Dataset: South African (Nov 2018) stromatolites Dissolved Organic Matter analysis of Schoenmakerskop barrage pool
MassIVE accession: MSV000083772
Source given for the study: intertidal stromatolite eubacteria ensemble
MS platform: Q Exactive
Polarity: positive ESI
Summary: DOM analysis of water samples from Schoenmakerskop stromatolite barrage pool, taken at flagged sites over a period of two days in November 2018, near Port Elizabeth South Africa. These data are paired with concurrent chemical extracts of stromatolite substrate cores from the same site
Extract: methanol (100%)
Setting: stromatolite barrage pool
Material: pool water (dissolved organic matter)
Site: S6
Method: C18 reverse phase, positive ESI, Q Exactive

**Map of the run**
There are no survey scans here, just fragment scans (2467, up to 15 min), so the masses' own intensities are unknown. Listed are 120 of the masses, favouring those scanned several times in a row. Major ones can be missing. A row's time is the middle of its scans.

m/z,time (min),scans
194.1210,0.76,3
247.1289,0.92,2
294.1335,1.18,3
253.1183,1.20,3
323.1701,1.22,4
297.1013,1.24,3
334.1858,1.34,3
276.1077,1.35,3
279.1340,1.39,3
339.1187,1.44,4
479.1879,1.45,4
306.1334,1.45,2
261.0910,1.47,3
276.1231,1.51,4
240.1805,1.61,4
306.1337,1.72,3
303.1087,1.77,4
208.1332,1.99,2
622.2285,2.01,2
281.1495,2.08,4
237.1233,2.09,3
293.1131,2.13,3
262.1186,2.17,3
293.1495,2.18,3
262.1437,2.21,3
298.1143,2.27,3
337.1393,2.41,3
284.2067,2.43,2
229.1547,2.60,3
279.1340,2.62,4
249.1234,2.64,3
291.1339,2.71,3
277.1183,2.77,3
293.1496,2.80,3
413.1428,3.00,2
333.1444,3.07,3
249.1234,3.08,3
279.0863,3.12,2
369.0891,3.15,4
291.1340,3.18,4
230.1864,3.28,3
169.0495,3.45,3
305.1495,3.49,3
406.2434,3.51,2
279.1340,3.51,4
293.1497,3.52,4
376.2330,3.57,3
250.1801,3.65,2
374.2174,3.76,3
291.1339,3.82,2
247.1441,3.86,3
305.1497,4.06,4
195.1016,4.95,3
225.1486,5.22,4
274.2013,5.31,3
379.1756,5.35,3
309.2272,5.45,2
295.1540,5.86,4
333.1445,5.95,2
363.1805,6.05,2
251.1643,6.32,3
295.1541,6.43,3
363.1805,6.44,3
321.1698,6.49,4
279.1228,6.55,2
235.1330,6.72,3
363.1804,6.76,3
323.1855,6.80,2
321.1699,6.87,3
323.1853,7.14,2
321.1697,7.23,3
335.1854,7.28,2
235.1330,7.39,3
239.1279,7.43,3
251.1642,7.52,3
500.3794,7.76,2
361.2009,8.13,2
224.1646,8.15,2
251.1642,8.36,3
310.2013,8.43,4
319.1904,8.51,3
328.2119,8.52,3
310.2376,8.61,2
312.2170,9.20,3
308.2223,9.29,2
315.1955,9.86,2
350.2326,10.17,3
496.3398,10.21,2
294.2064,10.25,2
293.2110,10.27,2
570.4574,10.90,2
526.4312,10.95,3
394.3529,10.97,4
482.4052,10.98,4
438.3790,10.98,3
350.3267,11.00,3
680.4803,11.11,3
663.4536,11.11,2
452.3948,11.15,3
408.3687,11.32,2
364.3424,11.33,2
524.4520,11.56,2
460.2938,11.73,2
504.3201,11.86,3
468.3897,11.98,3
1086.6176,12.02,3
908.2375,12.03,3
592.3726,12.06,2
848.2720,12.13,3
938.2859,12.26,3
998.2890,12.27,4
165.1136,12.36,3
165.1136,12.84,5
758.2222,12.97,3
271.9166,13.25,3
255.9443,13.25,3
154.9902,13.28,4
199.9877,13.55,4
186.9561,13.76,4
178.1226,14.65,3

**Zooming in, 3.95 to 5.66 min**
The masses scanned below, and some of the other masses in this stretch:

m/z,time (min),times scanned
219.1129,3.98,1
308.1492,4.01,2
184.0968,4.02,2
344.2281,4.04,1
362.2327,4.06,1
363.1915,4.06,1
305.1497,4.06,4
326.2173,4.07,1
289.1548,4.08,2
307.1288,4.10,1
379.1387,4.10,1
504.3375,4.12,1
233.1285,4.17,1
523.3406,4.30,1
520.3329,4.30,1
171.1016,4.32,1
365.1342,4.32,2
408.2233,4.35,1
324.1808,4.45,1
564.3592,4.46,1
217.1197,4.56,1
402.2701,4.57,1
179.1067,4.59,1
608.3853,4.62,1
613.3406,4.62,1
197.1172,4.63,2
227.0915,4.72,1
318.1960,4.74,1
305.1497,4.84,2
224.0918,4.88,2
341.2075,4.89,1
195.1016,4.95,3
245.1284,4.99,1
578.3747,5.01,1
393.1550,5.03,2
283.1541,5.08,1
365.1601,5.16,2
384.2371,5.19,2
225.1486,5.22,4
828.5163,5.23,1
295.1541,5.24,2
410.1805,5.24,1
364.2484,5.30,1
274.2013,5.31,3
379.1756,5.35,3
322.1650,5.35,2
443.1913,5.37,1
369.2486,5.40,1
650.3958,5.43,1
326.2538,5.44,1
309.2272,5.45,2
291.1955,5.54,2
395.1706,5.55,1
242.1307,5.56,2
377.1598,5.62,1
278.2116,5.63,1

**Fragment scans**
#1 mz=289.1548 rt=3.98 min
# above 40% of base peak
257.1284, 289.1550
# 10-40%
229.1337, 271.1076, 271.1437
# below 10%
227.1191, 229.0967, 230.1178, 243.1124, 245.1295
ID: [M+H]+ of C16H20N2O3; best candidate, uncertain: COC(=O)c1ccc(C)cc1C1=NC(C)(C(C)C)C(=O)N1. Confidence 0.59.
Assigned peaks:
  289.1550: C16H21N2O3+ precursor
  271.1437: C16H19N2O2+ (H2O lost)
  257.1284: C15H17N2O2+ (CH4O lost)
  243.1124: C14H15N2O2+ (C2H6O lost)
  230.1178: C14H16NO2+ (C2H5NO lost)
  229.1337: C14H17N2O+ (C2H4O2 lost)
Candidates for C16H20N2O3 [M+H]+, with the chance of each:
  COC(=O)c1ccc(C)cc1C1=NC(C)(C(C)C)C(=O)N1 (59%)
  Imazamethabenz methyl (meta), COC(=O)c1cc(C)ccc1C1=NC(C)(C(C)C)C(=O)N1 (16%)
  Rollipyrrole, C=CC1=C(C)C(=O)NC1(C=C1NC(=O)C(CC)=C1C)OC (6%)
  CCC1=C(C)C(=O)NC1=Cc1[nH]c(C)c(C(=O)OC)c1C (4%)
  something else (15%)

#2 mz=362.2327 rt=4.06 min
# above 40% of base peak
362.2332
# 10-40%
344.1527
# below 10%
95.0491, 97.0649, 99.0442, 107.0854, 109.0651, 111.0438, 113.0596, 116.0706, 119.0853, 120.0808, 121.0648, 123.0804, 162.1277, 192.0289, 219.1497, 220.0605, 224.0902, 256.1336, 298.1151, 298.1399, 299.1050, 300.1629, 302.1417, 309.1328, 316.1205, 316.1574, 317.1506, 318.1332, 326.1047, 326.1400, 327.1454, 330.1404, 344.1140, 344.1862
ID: Ion formula probably C21H32NO4+. The call may need more than this one scan.

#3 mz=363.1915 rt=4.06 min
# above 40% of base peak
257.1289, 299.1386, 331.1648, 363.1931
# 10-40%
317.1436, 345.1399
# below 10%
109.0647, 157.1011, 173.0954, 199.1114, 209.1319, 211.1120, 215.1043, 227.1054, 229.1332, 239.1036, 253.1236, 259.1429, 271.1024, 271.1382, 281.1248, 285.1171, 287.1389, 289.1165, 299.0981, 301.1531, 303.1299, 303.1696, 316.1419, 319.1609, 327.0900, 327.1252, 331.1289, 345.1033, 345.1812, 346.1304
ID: Ion formula probably C19H27N2O5+. Confidence 0.61.
Assigned peaks:
  363.1931: C19H27N2O5+ precursor
  345.1812: C19H25N2O4+ (H2O lost)
  331.1648: C18H23N2O4+ (CH4O lost)
  303.1696: C17H23N2O3+ (C2H4O2 lost)
  299.1386: C17H19N2O3+
  287.1389: C16H19N2O3+ (C3H8O2 lost)
  257.1289: C15H17N2O2+ (C4H10O3 lost)
  229.1332: C14H17N2O+ (C5H10O4 lost)
  211.1120: C15H15O+ (C4H12N2O4 lost)
  209.1319: C16H17+ (C3H10N2O5 lost)
  199.1114: C14H15O+ (C5H12N2O4 lost)
  173.0954: C12H13O+ (C7H14N2O4 lost)
  157.1011: C12H13+
  109.0647: C7H9O+

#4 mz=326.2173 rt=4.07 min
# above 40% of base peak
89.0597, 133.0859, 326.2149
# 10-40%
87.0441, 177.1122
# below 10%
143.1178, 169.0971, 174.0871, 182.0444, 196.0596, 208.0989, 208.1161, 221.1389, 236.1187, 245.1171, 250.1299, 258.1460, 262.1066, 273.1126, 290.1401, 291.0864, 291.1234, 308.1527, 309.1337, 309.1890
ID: Ranked ion formulas (unconfirmed): C14H32NO7+, score 0.57. Assuming C14H32NO7+: peaks explained: 221.1389 C10H21O5+, 177.1122 C8H17O4+, 89.0597 C4H9O2+, 87.0441 C4H7O2+.

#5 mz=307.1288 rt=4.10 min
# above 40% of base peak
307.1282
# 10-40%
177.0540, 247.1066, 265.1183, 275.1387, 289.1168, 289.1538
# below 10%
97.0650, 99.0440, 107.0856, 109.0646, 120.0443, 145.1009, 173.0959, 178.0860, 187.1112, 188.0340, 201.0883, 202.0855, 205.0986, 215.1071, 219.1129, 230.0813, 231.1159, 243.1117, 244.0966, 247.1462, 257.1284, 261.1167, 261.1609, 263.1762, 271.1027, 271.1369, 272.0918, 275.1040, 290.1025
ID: Ion formula probably C15H19N2O5+.

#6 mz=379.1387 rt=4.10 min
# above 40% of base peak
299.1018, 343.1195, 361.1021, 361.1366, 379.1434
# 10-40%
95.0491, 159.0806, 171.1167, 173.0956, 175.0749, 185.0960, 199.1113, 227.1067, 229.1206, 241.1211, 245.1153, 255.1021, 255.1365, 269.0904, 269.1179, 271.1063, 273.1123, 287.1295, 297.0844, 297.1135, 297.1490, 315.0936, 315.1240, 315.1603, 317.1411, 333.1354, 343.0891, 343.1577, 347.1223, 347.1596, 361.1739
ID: By mass alone: 173.0956 C12H13O+, 171.1167 C13H15+, 95.0491 C6H7O+.

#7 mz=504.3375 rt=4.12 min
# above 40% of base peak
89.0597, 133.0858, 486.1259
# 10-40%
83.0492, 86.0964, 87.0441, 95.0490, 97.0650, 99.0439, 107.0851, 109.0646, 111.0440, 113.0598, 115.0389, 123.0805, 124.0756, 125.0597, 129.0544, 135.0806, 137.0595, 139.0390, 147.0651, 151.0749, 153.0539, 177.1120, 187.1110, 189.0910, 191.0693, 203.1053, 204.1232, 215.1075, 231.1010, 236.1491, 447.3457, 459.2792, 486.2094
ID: Composition C22H50NO11+; not identified further. A better scan would help confirm this. Confidence 0.95.
Assigned peaks:
  459.2792: C20H43O11+ (C2H7N lost)
  236.1491: C10H22NO5+
  231.1010: C14H15O3+
  215.1075: C14H15O2+
  204.1232: C9H18NO4+
  191.0693: C11H11O3+
  189.0910: C12H13O2+
  187.1110: C13H15O+
  177.1120: C8H17O4+
  153.0539: C8H9O3+
  151.0749: C9H11O2+
  147.0651: C6H11O4+
  139.0390: C7H7O3+
  137.0595: C8H9O2+
  129.0544: C6H9O3+
  125.0597: C7H9O2+
  115.0389: C5H7O3+
  113.0598: C6H9O2+
  111.0440: C6H7O2+
  109.0646: C7H9O+
  107.0851: C8H11+
  99.0439: C5H7O2+
  97.0650: C6H9O+
  95.0490: C6H7O+
  89.0597: C4H9O2+
  87.0441: C4H7O2+
  83.0492: C5H7O+

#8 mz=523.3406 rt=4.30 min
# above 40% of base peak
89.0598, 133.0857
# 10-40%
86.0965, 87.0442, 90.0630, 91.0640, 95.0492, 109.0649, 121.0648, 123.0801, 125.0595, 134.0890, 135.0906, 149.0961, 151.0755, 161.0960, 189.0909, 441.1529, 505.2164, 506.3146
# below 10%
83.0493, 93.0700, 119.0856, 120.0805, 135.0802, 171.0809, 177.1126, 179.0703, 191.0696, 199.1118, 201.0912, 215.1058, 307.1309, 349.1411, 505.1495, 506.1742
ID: Losses from the precursor: NH3 to 506.3146. By mass alone: 151.0755 C9H11O2+, 149.0961 C10H13O+, 125.0595 C7H9O2+, 121.0648 C8H9O+, 120.0805 C8H10N+, 119.0856 C9H11+, 109.0649 C7H9O+, 95.0492 C6H7O+, 93.0700 C7H9+, 89.0598 C4H9O2+, 87.0442 C4H7O2+, 86.0965 C5H12N+, 83.0493 C5H7O+.

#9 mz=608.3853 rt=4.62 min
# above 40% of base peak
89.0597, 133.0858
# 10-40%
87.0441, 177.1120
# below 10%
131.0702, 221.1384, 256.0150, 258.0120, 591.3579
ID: Level 3: C26H54O14 | [M+NH4]+ | HO-PEG13-OH or isomer | C(COCCOCCOCCOCCOCCOCCOCCOCCOCCOCCOCCO)OCCO.
Assigned peaks:
  221.1384: C10H21O5+
  177.1120: C8H17O4+
  89.0597: C4H9O2+
  87.0441: C4H7O2+

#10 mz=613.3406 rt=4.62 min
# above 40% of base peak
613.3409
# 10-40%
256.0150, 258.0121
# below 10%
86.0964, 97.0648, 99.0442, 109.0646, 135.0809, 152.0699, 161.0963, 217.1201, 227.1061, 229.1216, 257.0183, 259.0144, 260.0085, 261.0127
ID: Appears at about the same time as scan 9, and the two masses fit one molecule, C26H54O14, as [M+NH4]+ there and [M+Na]+ here. So this ion is probably C26H54NaO14+.

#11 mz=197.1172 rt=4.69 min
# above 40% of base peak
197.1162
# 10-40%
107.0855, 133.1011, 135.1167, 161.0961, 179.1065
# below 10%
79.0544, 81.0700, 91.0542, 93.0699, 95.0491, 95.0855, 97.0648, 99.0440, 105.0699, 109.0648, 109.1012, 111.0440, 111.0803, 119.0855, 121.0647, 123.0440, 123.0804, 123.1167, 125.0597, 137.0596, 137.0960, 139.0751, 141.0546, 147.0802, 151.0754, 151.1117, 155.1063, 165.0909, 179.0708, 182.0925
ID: [M+H]+ of C11H16O3; probably Loliolide, CC1(C)CC(O)CC2(C)OC(=O)C=C12 or a near isomer. Confidence 0.79.
Assigned peaks:
  197.1162: C11H17O3+ precursor
  179.1065: C11H15O2+ (H2O lost)
  165.0909: C10H13O2+ (CH4O lost)
  161.0961: C11H13O+ (2 H2O lost)
  155.1063: C9H15O2+ (C2H2O lost)
  151.1117: C10H15O+ (CH2O2 lost)
  151.0754: C9H11O2+ (C2H6O lost)
  147.0802: C10H11O+
  139.0751: C8H11O2+ (C3H6O lost)
  137.0960: C9H13O+ (C2H4O2 lost)
  137.0596: C8H9O2+ (C3H8O lost)
  135.1167: C10H15+ (CH2O3 lost)
  125.0597: C7H9O2+ (C4H8O lost)
  123.1167: C9H15+ (C2H2O3 lost)
  123.0440: C7H7O2+ (C4H10O lost)
  121.0647: C8H9O+ (C3H8O2 lost)
  119.0855: C9H11+ (C2H6O3 lost)
  109.1012: C8H13+ (C3H4O3 lost)
  109.0648: C7H9O+ (C4H8O2 lost)
  107.0855: C8H11+ (C3H6O3 lost)
  105.0699: C8H9+ (C3H8O3 lost)
  99.0440: C5H7O2+ (C6H10O lost)
  97.0648: C6H9O+ (C5H8O2 lost)
  95.0855: C7H11+ (C4H6O3 lost)
  95.0491: C6H7O+ (C5H10O2 lost)
  93.0699: C7H9+ (C4H8O3 lost)
  91.0542: C7H7+ (C4H10O3 lost)
  81.0700: C6H9+ (C5H8O3 lost)
  79.0544: C6H7+ (C5H10O3 lost)
Candidates for C11H16O3 [M+H]+, with the chance of each:
  Loliolide, CC1(C)CC(O)CC2(C)OC(=O)C=C12 (41%)
  something else (59%)

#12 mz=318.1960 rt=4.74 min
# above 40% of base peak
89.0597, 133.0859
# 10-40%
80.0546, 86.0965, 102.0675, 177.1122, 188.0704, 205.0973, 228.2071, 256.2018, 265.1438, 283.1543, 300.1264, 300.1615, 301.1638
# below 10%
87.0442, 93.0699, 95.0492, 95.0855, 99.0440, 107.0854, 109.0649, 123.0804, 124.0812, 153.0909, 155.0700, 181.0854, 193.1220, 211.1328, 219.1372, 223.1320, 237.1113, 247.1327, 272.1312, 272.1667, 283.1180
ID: By mass alone: 99.0440 C5H7O2+, 95.0855 C7H11+, 93.0699 C7H9+, 89.0597 C4H9O2+, 87.0442 C4H7O2+, 86.0965 C5H12N+.

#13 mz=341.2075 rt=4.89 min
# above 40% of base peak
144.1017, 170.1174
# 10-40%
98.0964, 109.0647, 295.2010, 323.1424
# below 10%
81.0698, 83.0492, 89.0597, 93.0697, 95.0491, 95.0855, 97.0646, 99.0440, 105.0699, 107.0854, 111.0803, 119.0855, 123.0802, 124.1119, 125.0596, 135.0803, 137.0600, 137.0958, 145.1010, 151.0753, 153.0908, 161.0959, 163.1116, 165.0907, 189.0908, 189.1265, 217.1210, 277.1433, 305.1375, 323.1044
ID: [M+H]+ of C17H28N2O5; probably Perindoprilat, CCCC(NC(C)C(=O)N1C(C(=O)O)CC2CCCCC21)C(=O)O or a near isomer. Confidence 0.89. Likely class: Carboxylic acids and derivatives.
Assigned peaks:
  295.2010: C16H27N2O3+ (CH2O2 lost)
  277.1433: C16H21O4+
  189.1265: C13H17O+ (C4H12N2O4 lost)
  170.1174: C9H16NO2+ (C8H13NO3 lost)
  165.0907: C10H13O2+ (C7H16N2O3 lost)
  163.1116: C11H15O+ (C6H14N2O4 lost)
  161.0959: C11H13O+ (C6H16N2O4 lost)
  153.0908: C9H13O2+ (C8H16N2O3 lost)
  151.0753: C9H11O2+ (C8H18N2O3 lost)
  145.1010: C11H13+ (C6H16N2O5 lost)
  144.1017: C7H14NO2+ (C10H15NO3 lost)
  137.0958: C9H13O+
  137.0600: C8H9O2+
  125.0596: C7H9O2+
  124.1119: C8H14N+
  119.0855: C9H11+
  111.0803: C7H11O+
  109.0647: C7H9O+
  107.0854: C8H11+
  105.0699: C8H9+
  99.0440: C5H7O2+
  98.0964: C6H12N+
  97.0646: C6H9O+
  95.0855: C7H11+
  95.0491: C6H7O+
  93.0697: C7H9+
  83.0492: C5H7O+
  81.0698: C6H9+

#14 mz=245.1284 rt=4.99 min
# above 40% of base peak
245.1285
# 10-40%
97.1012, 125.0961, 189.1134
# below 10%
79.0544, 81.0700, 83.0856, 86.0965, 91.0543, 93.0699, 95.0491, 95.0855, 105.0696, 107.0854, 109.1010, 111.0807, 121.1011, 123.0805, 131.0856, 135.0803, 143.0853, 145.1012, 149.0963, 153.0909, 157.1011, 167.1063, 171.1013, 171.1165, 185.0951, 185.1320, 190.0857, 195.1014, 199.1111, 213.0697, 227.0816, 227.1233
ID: Ion formula probably C14H17N2O2+. Confidence 0.65.
Assigned peaks:
  245.1285: C14H17N2O2+ precursor
  190.0857: C11H12NO2+ (C3H5N lost)
  185.0951: C13H13O+ (CH4N2O lost)
  171.1165: C13H15+ (CH2N2O2 lost)
  167.1063: C10H15O2+ (C4H2N2 lost)
  157.1011: C12H13+ (C2H4N2O2 lost)
  153.0909: C9H13O2+ (C5H4N2 lost)
  149.0963: C10H13O+ (C4H4N2O lost)
  145.1012: C11H13+ (C3H4N2O2 lost)
  143.0853: C11H11+ (C3H6N2O2 lost)
  131.0856: C10H11+ (C4H6N2O2 lost)
  125.0961: C8H13O+ (C6H4N2O lost)
  111.0807: C7H11O+ (C7H6N2O lost)
  109.1010: C8H13+ (C6H4N2O2 lost)
  107.0854: C8H11+ (C6H6N2O2 lost)
  105.0696: C8H9+ (C6H8N2O2 lost)
  97.1012: C7H13+ (C7H4N2O2 lost)
  95.0855: C7H11+ (C7H6N2O2 lost)
  95.0491: C6H7O+ (C8H10N2O lost)
  93.0699: C7H9+ (C7H8N2O2 lost)
  91.0543: C7H7+ (C7H10N2O2 lost)
  86.0965: C5H12N+ (C9H5NO2 lost)
  83.0856: C6H11+ (C8H6N2O2 lost)
  81.0700: C6H9+ (C8H8N2O2 lost)
  79.0544: C6H7+ (C8H10N2O2 lost)

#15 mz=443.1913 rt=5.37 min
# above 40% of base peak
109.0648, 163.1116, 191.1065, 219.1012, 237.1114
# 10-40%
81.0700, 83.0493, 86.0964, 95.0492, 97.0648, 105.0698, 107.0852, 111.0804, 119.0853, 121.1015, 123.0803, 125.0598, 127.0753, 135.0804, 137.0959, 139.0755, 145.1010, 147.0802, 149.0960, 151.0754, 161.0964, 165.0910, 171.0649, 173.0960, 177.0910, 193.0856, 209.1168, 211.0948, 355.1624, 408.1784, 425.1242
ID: Losses from the precursor: C12H20O10 to 119.0853. By mass alone: 171.0649 C8H11O4+, 165.0910 C10H13O2+, 163.1116 C11H15O+, 151.0754 C9H11O2+, 149.0960 C10H13O+, 145.1010 C11H13+, 139.0755 C8H11O2+, 137.0959 C9H13O+, 127.0753 C7H11O2+, 125.0598 C7H9O2+, 119.0853 C9H11+, 111.0804 C7H11O+, 109.0648 C7H9O+, 107.0852 C8H11+, 105.0698 C8H9+, 97.0648 C6H9O+, 95.0492 C6H7O+, 86.0964 C5H12N+, 83.0493 C5H7O+, 81.0700 C6H9+.

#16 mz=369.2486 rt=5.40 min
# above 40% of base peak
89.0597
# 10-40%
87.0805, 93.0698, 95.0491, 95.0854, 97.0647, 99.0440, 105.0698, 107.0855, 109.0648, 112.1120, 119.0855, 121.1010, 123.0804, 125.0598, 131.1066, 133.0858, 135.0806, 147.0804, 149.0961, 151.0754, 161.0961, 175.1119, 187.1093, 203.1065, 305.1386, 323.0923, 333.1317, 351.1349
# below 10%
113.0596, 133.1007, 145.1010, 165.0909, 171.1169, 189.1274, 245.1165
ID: Composition C18H33N4O4+; not identified further. A better scan would help confirm this. Confidence 0.90.
Assigned peaks:
  189.1274: C13H17O+ (C5H16N4O3 lost)
  175.1119: C12H15O+ (C6H18N4O3 lost)
  171.1169: C13H15+
  165.0909: C10H13O2+
  161.0961: C11H13O+
  151.0754: C9H11O2+
  149.0961: C10H13O+
  147.0804: C10H11O+
  145.1010: C11H13+
  131.1066: C7H15O2+
  125.0598: C7H9O2+
  119.0855: C9H11+
  113.0596: C6H9O2+
  112.1120: C7H14N+
  109.0648: C7H9O+
  107.0855: C8H11+
  105.0698: C8H9+
  99.0440: C5H7O2+
  97.0647: C6H9O+
  95.0854: C7H11+
  95.0491: C6H7O+
  93.0698: C7H9+
  87.0805: C5H11O+

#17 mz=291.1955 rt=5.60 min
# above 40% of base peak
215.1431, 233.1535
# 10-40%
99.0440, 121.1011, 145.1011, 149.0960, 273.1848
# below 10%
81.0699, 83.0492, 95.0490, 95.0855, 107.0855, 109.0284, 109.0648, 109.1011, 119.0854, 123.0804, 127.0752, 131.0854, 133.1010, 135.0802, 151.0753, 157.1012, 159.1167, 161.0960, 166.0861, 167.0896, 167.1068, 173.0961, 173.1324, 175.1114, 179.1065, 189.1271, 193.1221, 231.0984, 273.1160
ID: Composition C18H27O3+; not identified further. Confidence 1.00.
Assigned peaks:
  273.1848: C18H25O2+ (H2O lost)
  233.1535: C15H21O2+ (C3H6O lost)
  215.1431: C15H19O+ (C3H8O2 lost)
  193.1221: C12H17O2+ (C6H10O lost)
  189.1271: C13H17O+ (C5H10O2 lost)
  179.1065: C11H15O2+ (C7H12O lost)
  175.1114: C12H15O+ (C6H12O2 lost)
  173.1324: C13H17+ (C5H10O3 lost)
  173.0961: C12H13O+ (C6H14O2 lost)
  167.1068: C10H15O2+ (C8H12O lost)
  161.0960: C11H13O+ (C7H14O2 lost)
  159.1167: C12H15+ (C6H12O3 lost)
  157.1012: C12H13+ (C6H14O3 lost)
  151.0753: C9H11O2+ (C9H16O lost)
  149.0960: C10H13O+ (C8H14O2 lost)
  145.1011: C11H13+ (C7H14O3 lost)
  131.0854: C10H11+ (C8H16O3 lost)
  127.0752: C7H11O2+ (C11H16O lost)
  119.0854: C9H11+ (C9H16O3 lost)
  109.1011: C8H13+ (C10H14O3 lost)
  109.0648: C7H9O+ (C11H18O2 lost)
  109.0284: C6H5O2+ (C12H22O lost)
  107.0855: C8H11+ (C10H16O3 lost)
  99.0440: C5H7O2+ (C13H20O lost)
  95.0855: C7H11+ (C11H16O3 lost)
  95.0490: C6H7O+ (C12H20O2 lost)
  83.0492: C5H7O+
  81.0699: C6H9+

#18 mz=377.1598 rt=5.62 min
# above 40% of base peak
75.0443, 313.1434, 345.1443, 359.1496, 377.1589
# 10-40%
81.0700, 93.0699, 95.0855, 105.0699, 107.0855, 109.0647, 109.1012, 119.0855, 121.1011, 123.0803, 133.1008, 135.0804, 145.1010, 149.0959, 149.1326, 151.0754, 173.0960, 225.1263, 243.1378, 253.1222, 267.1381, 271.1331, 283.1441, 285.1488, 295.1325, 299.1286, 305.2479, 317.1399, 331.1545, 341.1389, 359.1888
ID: Composition C20H25O7+; not identified further. Confidence 1.00.
Assigned peaks:
  377.1589: C20H25O7+ precursor
  359.1496: C20H23O6+ (H2O lost)
  341.1389: C20H21O5+ (2 H2O lost)
  331.1545: C19H23O5+ (CH2O2 lost)
  313.1434: C19H21O4+ (CH2O2 + H2O lost)
  299.1286: C18H19O4+ (C2H6O3 lost)
  295.1325: C19H19O3+
  285.1488: C18H21O3+ (C2H4O4 lost)
  271.1331: C17H19O3+ (C3H6O4 lost)
  267.1381: C18H19O2+ (C2H6O5 lost)
  253.1222: C17H17O2+ (C3H8O5 lost)
  243.1378: C16H19O2+ (C4H6O5 lost)
  225.1263: C16H17O+ (C4H8O6 lost)
  173.0960: C12H13O+
  151.0754: C9H11O2+
  149.1326: C11H17+
  149.0959: C10H13O+
  145.1010: C11H13+
  119.0855: C9H11+
  109.1012: C8H13+
  109.0647: C7H9O+
  107.0855: C8H11+
  105.0699: C8H9+
  95.0855: C7H11+
  93.0699: C7H9+
  81.0700: C6H9+
  75.0443: C3H7O2+
Candidates for C20H24O7 [M+H]+, with the chance of each:
  Ailanthone, C=C1C(O)C2(O)OCC34C(CC5C(C)=CC(=O)C(O)C5(C)C23)OC(=O)CC14 (18%)
  Shinjudilactone, CC1=CC(=O)C(O)C2(C)C1CC1OC(=O)CC3C(C)C4(O)C(=O)OCC13C42 (8%)
  something else (74%)

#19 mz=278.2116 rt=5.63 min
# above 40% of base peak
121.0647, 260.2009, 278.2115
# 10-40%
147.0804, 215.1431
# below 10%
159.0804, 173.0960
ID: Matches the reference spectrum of Venlafaxine. Formula C17H27NO2, ion [M+H]+, structure COc1ccc(C(CN(C)C)C2(O)CCCCC2)cc1.
Assigned peaks:
  278.2115: C17H28NO2+ precursor
  260.2009: C17H26NO+ (H2O lost)
  215.1431: C15H19O+
  147.0804: C10H11O+ (C7H17NO lost)
  121.0647: C8H9O+ (C9H19NO lost)

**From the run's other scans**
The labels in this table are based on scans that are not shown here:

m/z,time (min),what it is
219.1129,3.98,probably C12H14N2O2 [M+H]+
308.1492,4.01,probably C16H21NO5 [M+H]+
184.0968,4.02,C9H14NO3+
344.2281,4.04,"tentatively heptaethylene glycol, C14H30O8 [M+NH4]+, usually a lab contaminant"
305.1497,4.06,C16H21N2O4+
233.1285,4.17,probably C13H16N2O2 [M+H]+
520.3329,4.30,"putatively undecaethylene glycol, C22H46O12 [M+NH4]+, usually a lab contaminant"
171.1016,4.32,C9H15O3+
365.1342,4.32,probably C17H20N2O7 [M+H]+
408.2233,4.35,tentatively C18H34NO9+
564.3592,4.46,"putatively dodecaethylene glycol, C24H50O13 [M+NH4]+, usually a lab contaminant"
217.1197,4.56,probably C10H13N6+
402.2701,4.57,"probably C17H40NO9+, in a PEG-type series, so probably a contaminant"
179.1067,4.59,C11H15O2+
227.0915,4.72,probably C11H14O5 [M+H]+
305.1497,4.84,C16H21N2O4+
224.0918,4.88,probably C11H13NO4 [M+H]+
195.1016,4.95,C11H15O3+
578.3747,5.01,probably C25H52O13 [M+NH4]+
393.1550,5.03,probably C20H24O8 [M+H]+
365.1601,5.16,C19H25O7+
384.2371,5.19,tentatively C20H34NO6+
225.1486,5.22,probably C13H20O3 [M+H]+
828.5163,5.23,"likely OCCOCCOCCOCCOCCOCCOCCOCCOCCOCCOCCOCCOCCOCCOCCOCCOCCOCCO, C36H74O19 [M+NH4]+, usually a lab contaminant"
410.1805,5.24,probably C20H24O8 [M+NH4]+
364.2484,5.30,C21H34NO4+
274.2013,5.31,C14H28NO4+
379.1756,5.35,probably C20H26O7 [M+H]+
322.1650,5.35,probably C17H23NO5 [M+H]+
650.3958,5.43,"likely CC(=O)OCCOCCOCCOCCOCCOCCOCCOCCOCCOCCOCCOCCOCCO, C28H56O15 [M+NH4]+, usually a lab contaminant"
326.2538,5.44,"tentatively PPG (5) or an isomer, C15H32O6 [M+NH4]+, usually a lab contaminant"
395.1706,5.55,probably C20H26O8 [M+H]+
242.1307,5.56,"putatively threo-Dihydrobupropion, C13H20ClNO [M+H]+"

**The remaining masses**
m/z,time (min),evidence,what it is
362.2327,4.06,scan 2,tentatively C21H32NO4+
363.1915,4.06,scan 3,tentatively C19H27N2O5+
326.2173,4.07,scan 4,not assigned
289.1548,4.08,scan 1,"tentatively COC(=O)c1ccc(C)cc1C1=NC(C)(C(C)C)C(=O)N1, C16H20N2O3 [M+H]+"
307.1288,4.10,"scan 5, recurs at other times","tentatively C15H19N2O5+ (perhaps background, or a peak's tail)"
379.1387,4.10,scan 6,not assigned
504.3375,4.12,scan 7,"probably C22H50NO11+, in a PEG-type series, so probably a contaminant"
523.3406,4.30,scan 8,not assigned
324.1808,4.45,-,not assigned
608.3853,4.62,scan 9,"tentatively HO-PEG13-OH or an isomer, C26H54O14 [M+NH4]+, usually a lab contaminant"
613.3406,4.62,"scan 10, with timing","probably [M+Na]+ of the molecule that gives 608.3853 (tentatively HO-PEG13-OH or an isomer), usually a lab contaminant"
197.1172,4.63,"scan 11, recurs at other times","likely Loliolide or an isomer, C11H16O3 [M+H]+ (perhaps background, or a peak's tail)"
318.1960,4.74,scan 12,not assigned
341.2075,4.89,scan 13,"likely Perindoprilat or an isomer, C17H28N2O5 [M+H]+"
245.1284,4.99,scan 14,tentatively C14H17N2O2+
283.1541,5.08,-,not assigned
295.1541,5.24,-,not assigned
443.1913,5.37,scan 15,not assigned
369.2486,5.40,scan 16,probably C18H33N4O4+
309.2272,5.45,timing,"probably [M+H]+ of the molecule that gives 326.2538 (tentatively PPG (5) or an isomer), usually a lab contaminant"
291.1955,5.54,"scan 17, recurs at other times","C18H27O3+ (perhaps background, or a peak's tail)"
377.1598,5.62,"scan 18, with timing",probably [M+H-H2O]+ of the molecule that gives 395.1706 (C20H26O8)
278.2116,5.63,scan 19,"putatively Venlafaxine, C17H27NO2 [M+H]+"

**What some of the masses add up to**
- At 4.62 min, 2 masses probably come from one molecule, tentatively HO-PEG13-OH or an isomer (C26H54O14), usually a lab contaminant: 608.3853 [M+NH4]+ and 613.3406 [M+Na]+.
- At 5.44 min, 2 masses probably come from one molecule, tentatively PPG (5) or an isomer (C15H32O6), usually a lab contaminant: 326.2538 [M+NH4]+ and 309.2272 [M+H]+.
- At 5.55 min, 2 masses probably come from one molecule, C20H26O8: 395.1706 [M+H]+ and 377.1598 [M+H-H2O]+.